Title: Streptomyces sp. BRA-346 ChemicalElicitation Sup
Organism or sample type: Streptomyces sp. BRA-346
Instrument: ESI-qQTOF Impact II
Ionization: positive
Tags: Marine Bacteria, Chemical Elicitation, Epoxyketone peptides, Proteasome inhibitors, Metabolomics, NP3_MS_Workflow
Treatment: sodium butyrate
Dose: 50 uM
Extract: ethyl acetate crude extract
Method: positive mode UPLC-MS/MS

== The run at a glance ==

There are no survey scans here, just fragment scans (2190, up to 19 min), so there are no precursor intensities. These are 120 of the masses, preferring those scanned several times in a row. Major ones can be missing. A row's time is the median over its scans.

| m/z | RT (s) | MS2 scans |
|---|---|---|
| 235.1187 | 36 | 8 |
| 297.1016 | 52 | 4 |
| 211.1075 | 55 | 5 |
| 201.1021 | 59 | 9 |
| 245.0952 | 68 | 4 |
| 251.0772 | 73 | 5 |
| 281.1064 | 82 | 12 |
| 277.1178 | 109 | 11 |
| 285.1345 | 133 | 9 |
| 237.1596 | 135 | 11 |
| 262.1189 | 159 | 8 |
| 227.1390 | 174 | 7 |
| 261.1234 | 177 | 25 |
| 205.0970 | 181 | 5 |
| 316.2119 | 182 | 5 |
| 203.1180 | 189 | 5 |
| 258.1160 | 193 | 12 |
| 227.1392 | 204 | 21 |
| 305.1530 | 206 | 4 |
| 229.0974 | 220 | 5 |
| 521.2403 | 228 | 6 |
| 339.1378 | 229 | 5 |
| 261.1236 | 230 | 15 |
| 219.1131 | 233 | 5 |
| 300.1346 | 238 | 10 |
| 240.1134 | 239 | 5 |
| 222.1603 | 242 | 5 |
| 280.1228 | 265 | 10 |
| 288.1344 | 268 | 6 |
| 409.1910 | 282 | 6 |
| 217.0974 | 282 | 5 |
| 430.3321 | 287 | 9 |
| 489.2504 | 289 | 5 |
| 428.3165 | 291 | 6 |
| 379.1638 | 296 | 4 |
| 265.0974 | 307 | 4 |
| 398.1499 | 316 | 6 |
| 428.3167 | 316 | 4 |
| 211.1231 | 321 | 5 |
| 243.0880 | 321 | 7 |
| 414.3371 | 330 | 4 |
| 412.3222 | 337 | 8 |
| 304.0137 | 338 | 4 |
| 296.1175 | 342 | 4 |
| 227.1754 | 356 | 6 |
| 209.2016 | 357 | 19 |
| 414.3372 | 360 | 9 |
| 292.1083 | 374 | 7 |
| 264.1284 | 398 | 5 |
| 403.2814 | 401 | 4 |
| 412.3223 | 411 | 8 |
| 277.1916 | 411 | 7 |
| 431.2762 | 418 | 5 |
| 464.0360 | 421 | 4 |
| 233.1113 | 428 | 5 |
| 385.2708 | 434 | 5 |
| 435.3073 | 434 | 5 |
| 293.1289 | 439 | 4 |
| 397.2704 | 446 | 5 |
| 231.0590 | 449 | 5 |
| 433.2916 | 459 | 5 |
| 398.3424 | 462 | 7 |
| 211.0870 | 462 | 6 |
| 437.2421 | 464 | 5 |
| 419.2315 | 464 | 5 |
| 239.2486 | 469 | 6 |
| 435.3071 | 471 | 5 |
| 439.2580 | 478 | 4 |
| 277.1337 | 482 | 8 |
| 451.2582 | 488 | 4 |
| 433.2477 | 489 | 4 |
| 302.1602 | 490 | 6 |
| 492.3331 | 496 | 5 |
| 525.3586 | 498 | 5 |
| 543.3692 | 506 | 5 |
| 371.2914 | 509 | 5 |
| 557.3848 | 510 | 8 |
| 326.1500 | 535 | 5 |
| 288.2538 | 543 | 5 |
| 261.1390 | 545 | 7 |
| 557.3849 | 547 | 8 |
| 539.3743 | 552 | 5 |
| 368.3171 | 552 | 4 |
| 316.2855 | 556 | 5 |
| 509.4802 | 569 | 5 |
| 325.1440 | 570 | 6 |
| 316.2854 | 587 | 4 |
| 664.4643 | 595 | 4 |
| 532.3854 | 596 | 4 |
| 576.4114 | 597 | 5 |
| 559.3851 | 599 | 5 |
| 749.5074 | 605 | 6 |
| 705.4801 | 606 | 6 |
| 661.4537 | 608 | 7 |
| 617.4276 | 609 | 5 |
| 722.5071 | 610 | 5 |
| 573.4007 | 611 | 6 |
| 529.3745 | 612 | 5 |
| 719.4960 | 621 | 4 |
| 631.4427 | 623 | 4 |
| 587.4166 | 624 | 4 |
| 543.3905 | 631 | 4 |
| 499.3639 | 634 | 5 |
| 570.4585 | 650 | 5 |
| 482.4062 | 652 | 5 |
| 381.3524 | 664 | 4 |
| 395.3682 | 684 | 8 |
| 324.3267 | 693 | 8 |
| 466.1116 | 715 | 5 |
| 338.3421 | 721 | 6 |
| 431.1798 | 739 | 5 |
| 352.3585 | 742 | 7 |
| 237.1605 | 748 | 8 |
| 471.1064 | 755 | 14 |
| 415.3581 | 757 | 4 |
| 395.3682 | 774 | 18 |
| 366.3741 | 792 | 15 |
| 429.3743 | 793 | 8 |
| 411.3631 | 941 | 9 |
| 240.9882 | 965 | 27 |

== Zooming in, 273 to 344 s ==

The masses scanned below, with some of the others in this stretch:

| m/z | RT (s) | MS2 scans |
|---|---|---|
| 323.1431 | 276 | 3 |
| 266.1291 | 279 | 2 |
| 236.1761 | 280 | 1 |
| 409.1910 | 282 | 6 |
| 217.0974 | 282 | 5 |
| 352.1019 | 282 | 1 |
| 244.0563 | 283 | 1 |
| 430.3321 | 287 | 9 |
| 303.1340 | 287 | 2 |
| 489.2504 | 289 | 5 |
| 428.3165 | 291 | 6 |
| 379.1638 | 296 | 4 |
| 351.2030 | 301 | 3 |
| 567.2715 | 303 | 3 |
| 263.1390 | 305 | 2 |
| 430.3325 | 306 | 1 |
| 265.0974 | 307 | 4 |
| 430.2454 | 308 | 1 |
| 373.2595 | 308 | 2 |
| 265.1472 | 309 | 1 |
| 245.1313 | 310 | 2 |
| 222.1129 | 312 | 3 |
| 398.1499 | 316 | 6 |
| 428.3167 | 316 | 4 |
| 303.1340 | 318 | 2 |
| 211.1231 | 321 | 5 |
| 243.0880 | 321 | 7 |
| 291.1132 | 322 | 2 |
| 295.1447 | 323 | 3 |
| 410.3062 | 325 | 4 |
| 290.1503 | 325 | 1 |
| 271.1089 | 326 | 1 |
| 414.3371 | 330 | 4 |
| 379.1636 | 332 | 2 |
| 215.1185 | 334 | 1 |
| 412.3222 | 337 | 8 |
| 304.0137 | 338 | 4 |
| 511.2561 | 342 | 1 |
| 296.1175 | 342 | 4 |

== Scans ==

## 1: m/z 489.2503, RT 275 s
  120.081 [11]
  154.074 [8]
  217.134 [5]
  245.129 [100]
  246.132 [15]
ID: Ion formula C28H33N4O4+; adduct and structure open. (p = 1.00).
Assigned peaks: m/z 245.129 C14H17N2O2+; m/z 217.134 C13H17N2O+; m/z 120.081 C8H10N+

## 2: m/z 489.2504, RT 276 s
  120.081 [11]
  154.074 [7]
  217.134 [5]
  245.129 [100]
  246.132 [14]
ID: Ion formula C28H33N4O4+; adduct and structure open. (p = 1.00).
Assigned peaks: m/z 245.129 C14H17N2O2+; m/z 217.134 C13H17N2O+; m/z 120.081 C8H10N+

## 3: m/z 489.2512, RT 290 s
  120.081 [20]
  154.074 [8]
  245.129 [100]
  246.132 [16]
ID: Ion formula C28H33N4O4+; adduct and structure open. (p = 1.00). Likely class: Carboxylic acids and derivatives.
Assigned peaks: m/z 245.129 C14H17N2O2+; m/z 120.081 C8H10N+

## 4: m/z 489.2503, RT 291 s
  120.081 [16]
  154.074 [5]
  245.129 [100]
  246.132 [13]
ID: Ion formula C28H33N4O4+; adduct and structure open. (p = 1.00).
Assigned peaks: m/z 245.129 C14H17N2O2+; m/z 120.081 C8H10N+

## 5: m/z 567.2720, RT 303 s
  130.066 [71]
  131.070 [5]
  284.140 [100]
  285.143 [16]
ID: Ion formula C32H35N6O4+; adduct and structure open. (p = 1.00).
Assigned peaks: m/z 130.066 C9H8N+

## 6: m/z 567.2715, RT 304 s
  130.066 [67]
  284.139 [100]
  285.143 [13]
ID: Ion formula C32H35N6O4+; adduct and structure open. (p = 1.00).
Assigned peaks: m/z 130.066 C9H8N+

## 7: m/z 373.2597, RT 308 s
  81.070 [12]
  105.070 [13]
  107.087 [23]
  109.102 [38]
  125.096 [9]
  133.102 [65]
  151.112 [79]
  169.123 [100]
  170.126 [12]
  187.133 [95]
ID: Ion formula C20H37O6+; adduct and structure open. (p = 0.99).
Assigned peaks: m/z 187.133 C10H19O3+; m/z 169.123 C10H17O2+; m/z 151.112 C10H15O+; m/z 133.102 C10H13+; m/z 125.096 C8H13O+; m/z 109.102 C8H13+; m/z 107.087 C8H11+; m/z 105.070 C8H9+; m/z 81.070 C6H9+

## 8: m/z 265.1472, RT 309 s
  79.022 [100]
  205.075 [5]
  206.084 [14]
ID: Ranked ion formulas (unconfirmed): C12H25O4S+, score 0.30.

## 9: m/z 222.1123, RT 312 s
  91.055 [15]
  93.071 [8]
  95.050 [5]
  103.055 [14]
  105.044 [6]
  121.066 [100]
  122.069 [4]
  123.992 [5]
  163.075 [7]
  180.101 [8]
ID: Ion formula C12H16NO3+; adduct and structure open. (p = 1.00).
Assigned peaks: m/z 163.075 C10H11O2+; m/z 121.066 C8H9O+; m/z 103.055 C8H7+; m/z 95.050 C6H7O+; m/z 93.071 C7H9+; m/z 91.055 C7H7+

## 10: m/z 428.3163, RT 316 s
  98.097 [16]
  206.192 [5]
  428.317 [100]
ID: Ion C27H42NO3+, likely [M+H]+ of C27H41NO3; structure open. (p = 0.88).
Assigned peaks: m/z 428.317 C27H42NO3+ precursor; m/z 206.192 C14H24N+; m/z 98.097 C6H12N+
Possible structures for C27H41NO3 [M+H]+ (probability): Peimisine, CC1=C2CC3C(CC(=O)C4CC(O)CCC43C)C2CCC12OC1CC(C)CNC1C2C 0.12; CC1CCC2C(C)C3CCC4(O)C(CC5C4CC(=O)C4CC(=O)CCC45C)C3CN2C1 0.05; not listed 0.83

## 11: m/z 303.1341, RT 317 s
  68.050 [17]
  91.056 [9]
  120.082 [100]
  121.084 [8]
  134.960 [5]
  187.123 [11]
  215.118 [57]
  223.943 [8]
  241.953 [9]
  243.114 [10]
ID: Ion C16H19N2O4+, likely [M+H]+ of C16H18N2O4; structure open. (p = 0.98).
Assigned peaks: m/z 243.114 C14H15N2O2+; m/z 215.118 C13H15N2O+; m/z 187.123 C12H15N2+; m/z 120.082 C8H10N+; m/z 91.056 C7H7+; m/z 68.050 C4H6N+

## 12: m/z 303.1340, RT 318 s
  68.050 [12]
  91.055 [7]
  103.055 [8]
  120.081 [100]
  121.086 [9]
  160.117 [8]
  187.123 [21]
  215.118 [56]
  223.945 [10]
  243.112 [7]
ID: Ion C16H19N2O4+, likely [M+H]+ of C16H18N2O4; structure open. (p = 0.98).
Assigned peaks: m/z 215.118 C13H15N2O+; m/z 187.123 C12H15N2+; m/z 120.081 C8H10N+; m/z 103.055 C8H7+; m/z 91.055 C7H7+; m/z 68.050 C4H6N+

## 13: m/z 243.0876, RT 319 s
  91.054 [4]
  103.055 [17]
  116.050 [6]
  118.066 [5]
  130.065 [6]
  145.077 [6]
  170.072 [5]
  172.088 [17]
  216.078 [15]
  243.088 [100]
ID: [M+H]+ of lumichrome (C12H10N4O2); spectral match. Cc1cc2nc3[nH]c(=O)[nH]c(=O)c3nc2cc1C.
Assigned peaks: m/z 243.088 C12H11N4O2+ precursor; m/z 216.078 C11H10N3O2+; m/z 172.088 C10H10N3+; m/z 170.072 C10H8N3+; m/z 145.077 C9H9N2+; m/z 130.065 C9H8N+; m/z 118.066 C8H8N+; m/z 116.050 C8H6N+; m/z 103.055 C8H7+; m/z 91.054 C7H7+

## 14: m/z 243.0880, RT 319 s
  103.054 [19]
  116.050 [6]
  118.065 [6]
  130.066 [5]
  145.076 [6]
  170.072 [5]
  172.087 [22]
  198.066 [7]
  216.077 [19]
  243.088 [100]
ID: lumichrome, C12H10N4O2, [M+H]+, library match (level 2). SMILES Cc1cc2nc3[nH]c(=O)[nH]c(=O)c3nc2cc1C.
Assigned peaks: m/z 243.088 C12H11N4O2+ precursor; m/z 216.077 C11H10N3O2+; m/z 172.087 C10H10N3+; m/z 170.072 C10H8N3+; m/z 145.076 C9H9N2+; m/z 130.066 C9H8N+; m/z 118.065 C8H8N+; m/z 116.050 C8H6N+; m/z 103.054 C8H7+

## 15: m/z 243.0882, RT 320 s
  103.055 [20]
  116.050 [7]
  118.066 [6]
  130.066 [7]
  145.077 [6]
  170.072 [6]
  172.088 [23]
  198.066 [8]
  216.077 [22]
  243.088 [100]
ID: Putatively lumichrome (C12H10N4O2, [M+H]+): c1c(C)c(C)cc2nc3[nH]c(=O)[nH]c(=O)c3nc12.
Assigned peaks: m/z 243.088 C12H11N4O2+ precursor; m/z 216.077 C11H10N3O2+; m/z 198.066 C11H8N3O+; m/z 172.088 C10H10N3+; m/z 170.072 C10H8N3+; m/z 145.077 C9H9N2+; m/z 130.066 C9H8N+; m/z 118.066 C8H8N+; m/z 116.050 C8H6N+; m/z 103.055 C8H7+

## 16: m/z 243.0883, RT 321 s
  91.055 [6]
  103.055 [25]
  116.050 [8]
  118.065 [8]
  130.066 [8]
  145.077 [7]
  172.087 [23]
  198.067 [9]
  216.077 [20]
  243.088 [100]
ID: C12H10N4O2, seen as [M+H]+. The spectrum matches lumichrome, Cc1cc2nc3[nH]c(=O)[nH]c(=O)c3nc2cc1C (MSI level 2). A positional isomer or stereoisomer could give the same spectrum.
Assigned peaks: m/z 243.088 C12H11N4O2+ precursor; m/z 216.077 C11H10N3O2+; m/z 198.067 C11H8N3O+; m/z 172.087 C10H10N3+; m/z 145.077 C9H9N2+; m/z 130.066 C9H8N+; m/z 118.065 C8H8N+; m/z 116.050 C8H6N+; m/z 103.055 C8H7+; m/z 91.055 C7H7+

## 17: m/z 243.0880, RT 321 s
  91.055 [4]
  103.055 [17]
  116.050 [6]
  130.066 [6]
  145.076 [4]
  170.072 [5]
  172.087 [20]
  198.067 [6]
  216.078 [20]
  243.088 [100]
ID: C12H10N4O2, seen as [M+H]+. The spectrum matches lumichrome, Cc1cc2nc3[nH]c(=O)[nH]c(=O)c3nc2cc1C (MSI level 2).
Assigned peaks: m/z 243.088 C12H11N4O2+ precursor; m/z 216.078 C11H10N3O2+; m/z 198.067 C11H8N3O+; m/z 172.087 C10H10N3+; m/z 170.072 C10H8N3+; m/z 145.076 C9H9N2+; m/z 130.066 C9H8N+; m/z 116.050 C8H6N+; m/z 103.055 C8H7+; m/z 91.055 C7H7+

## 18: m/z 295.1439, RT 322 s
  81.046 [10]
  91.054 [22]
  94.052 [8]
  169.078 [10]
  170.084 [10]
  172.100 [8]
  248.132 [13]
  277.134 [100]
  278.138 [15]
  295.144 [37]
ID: Ion C18H19N2O2+, likely [M+H]+ of C18H18N2O2; structure open. (p = 0.97).
Assigned peaks: m/z 295.144 C18H19N2O2+ precursor; m/z 277.134 C18H17N2O+; m/z 248.132 C17H16N2+•; m/z 170.084 C11H10N2+•; m/z 169.078 C11H9N2+; m/z 91.054 C7H7+; m/z 81.046 C4H5N2+

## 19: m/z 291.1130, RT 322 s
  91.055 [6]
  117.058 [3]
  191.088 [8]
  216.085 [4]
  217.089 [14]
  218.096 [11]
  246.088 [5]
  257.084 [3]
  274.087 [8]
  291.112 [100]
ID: Losses from the precursor: NH3 to 274.087. Fragments with one fitting formula: 91.055 C7H7+. Ranked ion formulas (unconfirmed): C10H19N4O4S+, score 0.22.

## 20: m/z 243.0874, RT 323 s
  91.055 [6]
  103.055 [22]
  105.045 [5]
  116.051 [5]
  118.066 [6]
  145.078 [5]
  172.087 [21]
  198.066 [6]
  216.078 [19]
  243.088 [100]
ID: Putatively lumichrome (C12H10N4O2, [M+H]+): Cc1cc2nc3[nH]c(=O)[nH]c(=O)c3nc2cc1C.
Assigned peaks: m/z 243.088 C12H11N4O2+ precursor; m/z 216.078 C11H10N3O2+; m/z 198.066 C11H8N3O+; m/z 172.087 C10H10N3+; m/z 118.066 C8H8N+; m/z 116.051 C8H6N+; m/z 103.055 C8H7+; m/z 91.055 C7H7+

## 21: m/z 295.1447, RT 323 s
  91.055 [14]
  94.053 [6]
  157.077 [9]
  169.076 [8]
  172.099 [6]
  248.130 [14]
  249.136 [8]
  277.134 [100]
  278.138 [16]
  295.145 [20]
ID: Ion C18H19N2O2+, likely [M+H]+ of C18H18N2O2; structure open. (p = 0.97).
Assigned peaks: m/z 295.145 C18H19N2O2+ precursor; m/z 277.134 C18H17N2O+; m/z 169.076 C11H9N2+; m/z 157.077 C10H9N2+; m/z 91.055 C7H7+

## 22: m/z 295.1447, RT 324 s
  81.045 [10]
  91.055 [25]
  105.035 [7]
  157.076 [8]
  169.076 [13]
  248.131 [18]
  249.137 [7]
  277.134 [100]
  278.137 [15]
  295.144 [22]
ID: Ion C18H19N2O2+, likely [M+H]+ of C18H18N2O2; structure open. (p = 0.97).
Assigned peaks: m/z 295.144 C18H19N2O2+ precursor; m/z 277.134 C18H17N2O+; m/z 248.131 C17H16N2+•; m/z 169.076 C11H9N2+; m/z 157.076 C10H9N2+; m/z 91.055 C7H7+; m/z 81.045 C4H5N2+

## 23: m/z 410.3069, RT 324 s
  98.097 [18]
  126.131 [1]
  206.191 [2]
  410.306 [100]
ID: Ion formula C27H40NO2+; adduct and structure open. (p = 1.00).
Assigned peaks: m/z 410.306 C27H40NO2+ precursor; m/z 206.191 C14H24N+; m/z 98.097 C6H12N+

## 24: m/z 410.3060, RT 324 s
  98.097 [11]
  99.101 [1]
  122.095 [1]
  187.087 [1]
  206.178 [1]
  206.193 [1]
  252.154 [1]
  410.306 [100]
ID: Tentative composition C27H40NO2+. (p = 0.74).
Assigned peaks: m/z 410.306 C27H40NO2+ precursor; m/z 98.097 C6H12N+
Possible structures (probability): CC12CCC(=O)C=C1CCC1C2CCC2(C)C(OC(=O)CCN3CCCCC3)CCC12 as [M+H-H2O]+ 0.12; CC1CCC(C2=COC3CC4C5CCC6=CC(=O)CCC6(C)C5CCC4(C)C23)NC1 as [M+H]+ 0.04; 1-[9-(4-phenylmethoxyphenoxy)nonyl]piperidine, c1ccc(COc2ccc(OCCCCCCCCCN3CCCCC3)cc2)cc1 as [M+H]+ 0.03; not listed 0.81

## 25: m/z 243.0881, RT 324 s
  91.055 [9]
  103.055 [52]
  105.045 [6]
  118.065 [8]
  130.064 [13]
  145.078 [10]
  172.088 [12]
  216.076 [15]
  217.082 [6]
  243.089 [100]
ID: Formula C12H10N4O2, ion [M+H]+. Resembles lumichrome (Cc1cc2nc3[nH]c(=O)[nH]c(=O)c3nc2cc1C) but not peak for peak; possibly an isomer.
Assigned peaks: m/z 243.089 C12H11N4O2+ precursor; m/z 172.088 C10H10N3+; m/z 118.065 C8H8N+; m/z 103.055 C8H7+; m/z 91.055 C7H7+

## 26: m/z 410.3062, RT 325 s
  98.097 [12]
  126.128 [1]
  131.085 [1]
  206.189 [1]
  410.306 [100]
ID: Ion formula C27H40NO2+; adduct and structure open. (p = 1.00).
Assigned peaks: m/z 410.306 C27H40NO2+ precursor; m/z 126.128 C8H16N+; m/z 98.097 C6H12N+

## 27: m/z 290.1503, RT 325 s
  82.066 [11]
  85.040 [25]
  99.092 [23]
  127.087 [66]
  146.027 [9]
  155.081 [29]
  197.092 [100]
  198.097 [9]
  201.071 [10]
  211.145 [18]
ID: Ion C15H20N3O3+, likely [M+H]+ of C15H19N3O3; structure open. (p = 0.94).
Assigned peaks: m/z 197.092 C9H13N2O3+; m/z 127.087 C6H11N2O+; m/z 99.092 C5H11N2+; m/z 85.040 C3H5N2O+; m/z 82.066 C5H8N+

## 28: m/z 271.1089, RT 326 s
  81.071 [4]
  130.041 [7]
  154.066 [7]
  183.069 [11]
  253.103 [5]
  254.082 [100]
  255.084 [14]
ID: Ion C15H15N2O3+, likely [M+H]+ of C15H14N2O3; structure open. (p = 0.88).
Assigned peaks: m/z 254.082 C15H12NO3+; m/z 183.069 C12H9NO+•; m/z 154.066 C11H8N+; m/z 81.071 C6H9+
Possible structures for C15H14N2O3 [M+H]+ (probability): COc1cc(C2NC(=O)c3ccccc3N2)ccc1O 0.13; COc1cccc(C2NC(=O)c3ccccc3N2)c1O 0.05; not listed 0.82

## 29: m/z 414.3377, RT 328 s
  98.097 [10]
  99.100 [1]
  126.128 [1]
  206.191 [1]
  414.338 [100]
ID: Ion formula C27H44NO2+; adduct and structure open. (p = 0.99).
Assigned peaks: m/z 414.338 C27H44NO2+ precursor; m/z 206.191 C14H24N+; m/z 126.128 C8H16N+; m/z 98.097 C6H12N+
Possible structures for C27H43NO2 [M+H]+ (probability): Veralkamine, CC1CCC(C(C)C2(C)C3=CCC4C(CC=C5CC(O)CCC54C)C3CC2O)NC1 0.43; Ziebeimine, CC1CCC2C(C)C3=C(CN2C1)C1CC2C(CC(O)C4CC(O)CCC42C)C1CC3 0.21; CC1CCC2C(C)C3C(CC4C5CC=C6CC(O)CCC6(C)C5CCC43C)ON2C1 0.05; not listed 0.31

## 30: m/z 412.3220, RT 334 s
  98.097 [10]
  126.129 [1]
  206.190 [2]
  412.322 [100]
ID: Ion formula C27H42NO2+; adduct and structure open. (p = 1.00).
Assigned peaks: m/z 412.322 C27H42NO2+ precursor; m/z 126.129 C8H16N+; m/z 98.097 C6H12N+

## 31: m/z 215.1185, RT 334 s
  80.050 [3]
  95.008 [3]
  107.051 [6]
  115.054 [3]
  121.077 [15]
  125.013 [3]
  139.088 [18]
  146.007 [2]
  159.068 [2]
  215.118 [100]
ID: Ion C13H15N2O+, likely [M+H]+ of C13H14N2O; structure open. (p = 0.95).
Assigned peaks: m/z 215.118 C13H15N2O+ precursor; m/z 159.068 C10H9NO+•; m/z 139.088 C7H11N2O+; m/z 121.077 C7H9N2+; m/z 115.054 C9H7+; m/z 107.051 C7H7O+; m/z 80.050 C5H6N+
Possible structures for C13H14N2O [M+H]+ (probability): 4-[(5,6-dimethylpyrazin-2-yl)methyl]phenol, Cc1ncc(Cc2ccc(O)cc2)nc1C 0.07; Cc1cnc(C)c(Cc2ccc(O)cc2)n1 (in silico) 0.03; not listed 0.90

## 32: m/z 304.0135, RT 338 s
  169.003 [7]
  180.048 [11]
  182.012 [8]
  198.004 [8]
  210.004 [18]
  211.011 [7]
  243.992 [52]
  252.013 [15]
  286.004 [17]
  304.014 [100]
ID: Ion C11H14NO3S3+, likely [M+H]+ of C11H13NO3S3; structure open. (p = 0.76).
Assigned peaks: m/z 304.014 C11H14NO3S3+ precursor; m/z 286.004 C11H12NO2S3+; m/z 243.992 C9H10NOS3+; m/z 180.048 C9H10NOS+; m/z 169.003 C7H7NS2+•

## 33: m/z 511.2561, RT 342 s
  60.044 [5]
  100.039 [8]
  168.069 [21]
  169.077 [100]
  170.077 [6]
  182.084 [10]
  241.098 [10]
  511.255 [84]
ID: Fragments with one fitting formula: 100.039 C4H6NO2+, 60.044 C2H6NO+.

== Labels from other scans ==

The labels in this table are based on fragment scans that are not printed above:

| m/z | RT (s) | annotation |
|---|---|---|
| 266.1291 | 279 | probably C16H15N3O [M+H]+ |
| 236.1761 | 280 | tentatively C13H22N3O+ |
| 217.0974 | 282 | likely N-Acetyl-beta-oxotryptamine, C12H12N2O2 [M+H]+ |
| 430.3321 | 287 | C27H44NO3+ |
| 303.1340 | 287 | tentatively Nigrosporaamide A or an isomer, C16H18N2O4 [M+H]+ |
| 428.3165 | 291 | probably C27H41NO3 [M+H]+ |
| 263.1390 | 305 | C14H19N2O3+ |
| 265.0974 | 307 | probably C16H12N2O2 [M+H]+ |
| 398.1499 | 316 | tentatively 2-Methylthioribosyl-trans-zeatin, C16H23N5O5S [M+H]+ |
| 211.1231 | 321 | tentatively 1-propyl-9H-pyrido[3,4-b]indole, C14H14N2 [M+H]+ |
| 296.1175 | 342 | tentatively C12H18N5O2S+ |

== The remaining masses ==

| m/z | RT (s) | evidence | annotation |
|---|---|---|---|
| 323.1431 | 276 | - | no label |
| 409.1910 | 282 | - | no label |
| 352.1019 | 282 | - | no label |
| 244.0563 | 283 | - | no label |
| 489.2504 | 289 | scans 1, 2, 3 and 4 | C28H33N4O4+ |
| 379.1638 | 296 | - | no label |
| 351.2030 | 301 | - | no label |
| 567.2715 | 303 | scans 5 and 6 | C32H35N6O4+ |
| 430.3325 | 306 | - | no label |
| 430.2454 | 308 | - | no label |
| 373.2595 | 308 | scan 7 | C20H37O6+ |
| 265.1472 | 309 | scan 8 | no label |
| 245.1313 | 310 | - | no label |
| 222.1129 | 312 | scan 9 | C12H16NO3+ |
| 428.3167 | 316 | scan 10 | probably C27H41NO3 [M+H]+ |
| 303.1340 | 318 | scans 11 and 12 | probably C16H18N2O4 [M+H]+ |
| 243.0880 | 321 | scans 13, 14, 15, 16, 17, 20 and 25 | putatively lumichrome, C12H10N4O2 [M+H]+ |
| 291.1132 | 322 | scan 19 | no label |
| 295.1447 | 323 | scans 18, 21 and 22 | probably C18H18N2O2 [M+H]+ |
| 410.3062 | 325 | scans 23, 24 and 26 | C27H40NO2+ |
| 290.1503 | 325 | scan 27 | probably C15H19N3O3 [M+H]+ |
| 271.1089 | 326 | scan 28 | probably C15H14N2O3 [M+H]+ |
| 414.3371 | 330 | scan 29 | C27H44NO2+ |
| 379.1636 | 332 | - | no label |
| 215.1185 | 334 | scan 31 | probably C13H14N2O [M+H]+ |
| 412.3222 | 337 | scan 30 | C27H42NO2+ |
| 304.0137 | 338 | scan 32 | probably C11H13NO3S3 [M+H]+ |
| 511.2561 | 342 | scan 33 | no label |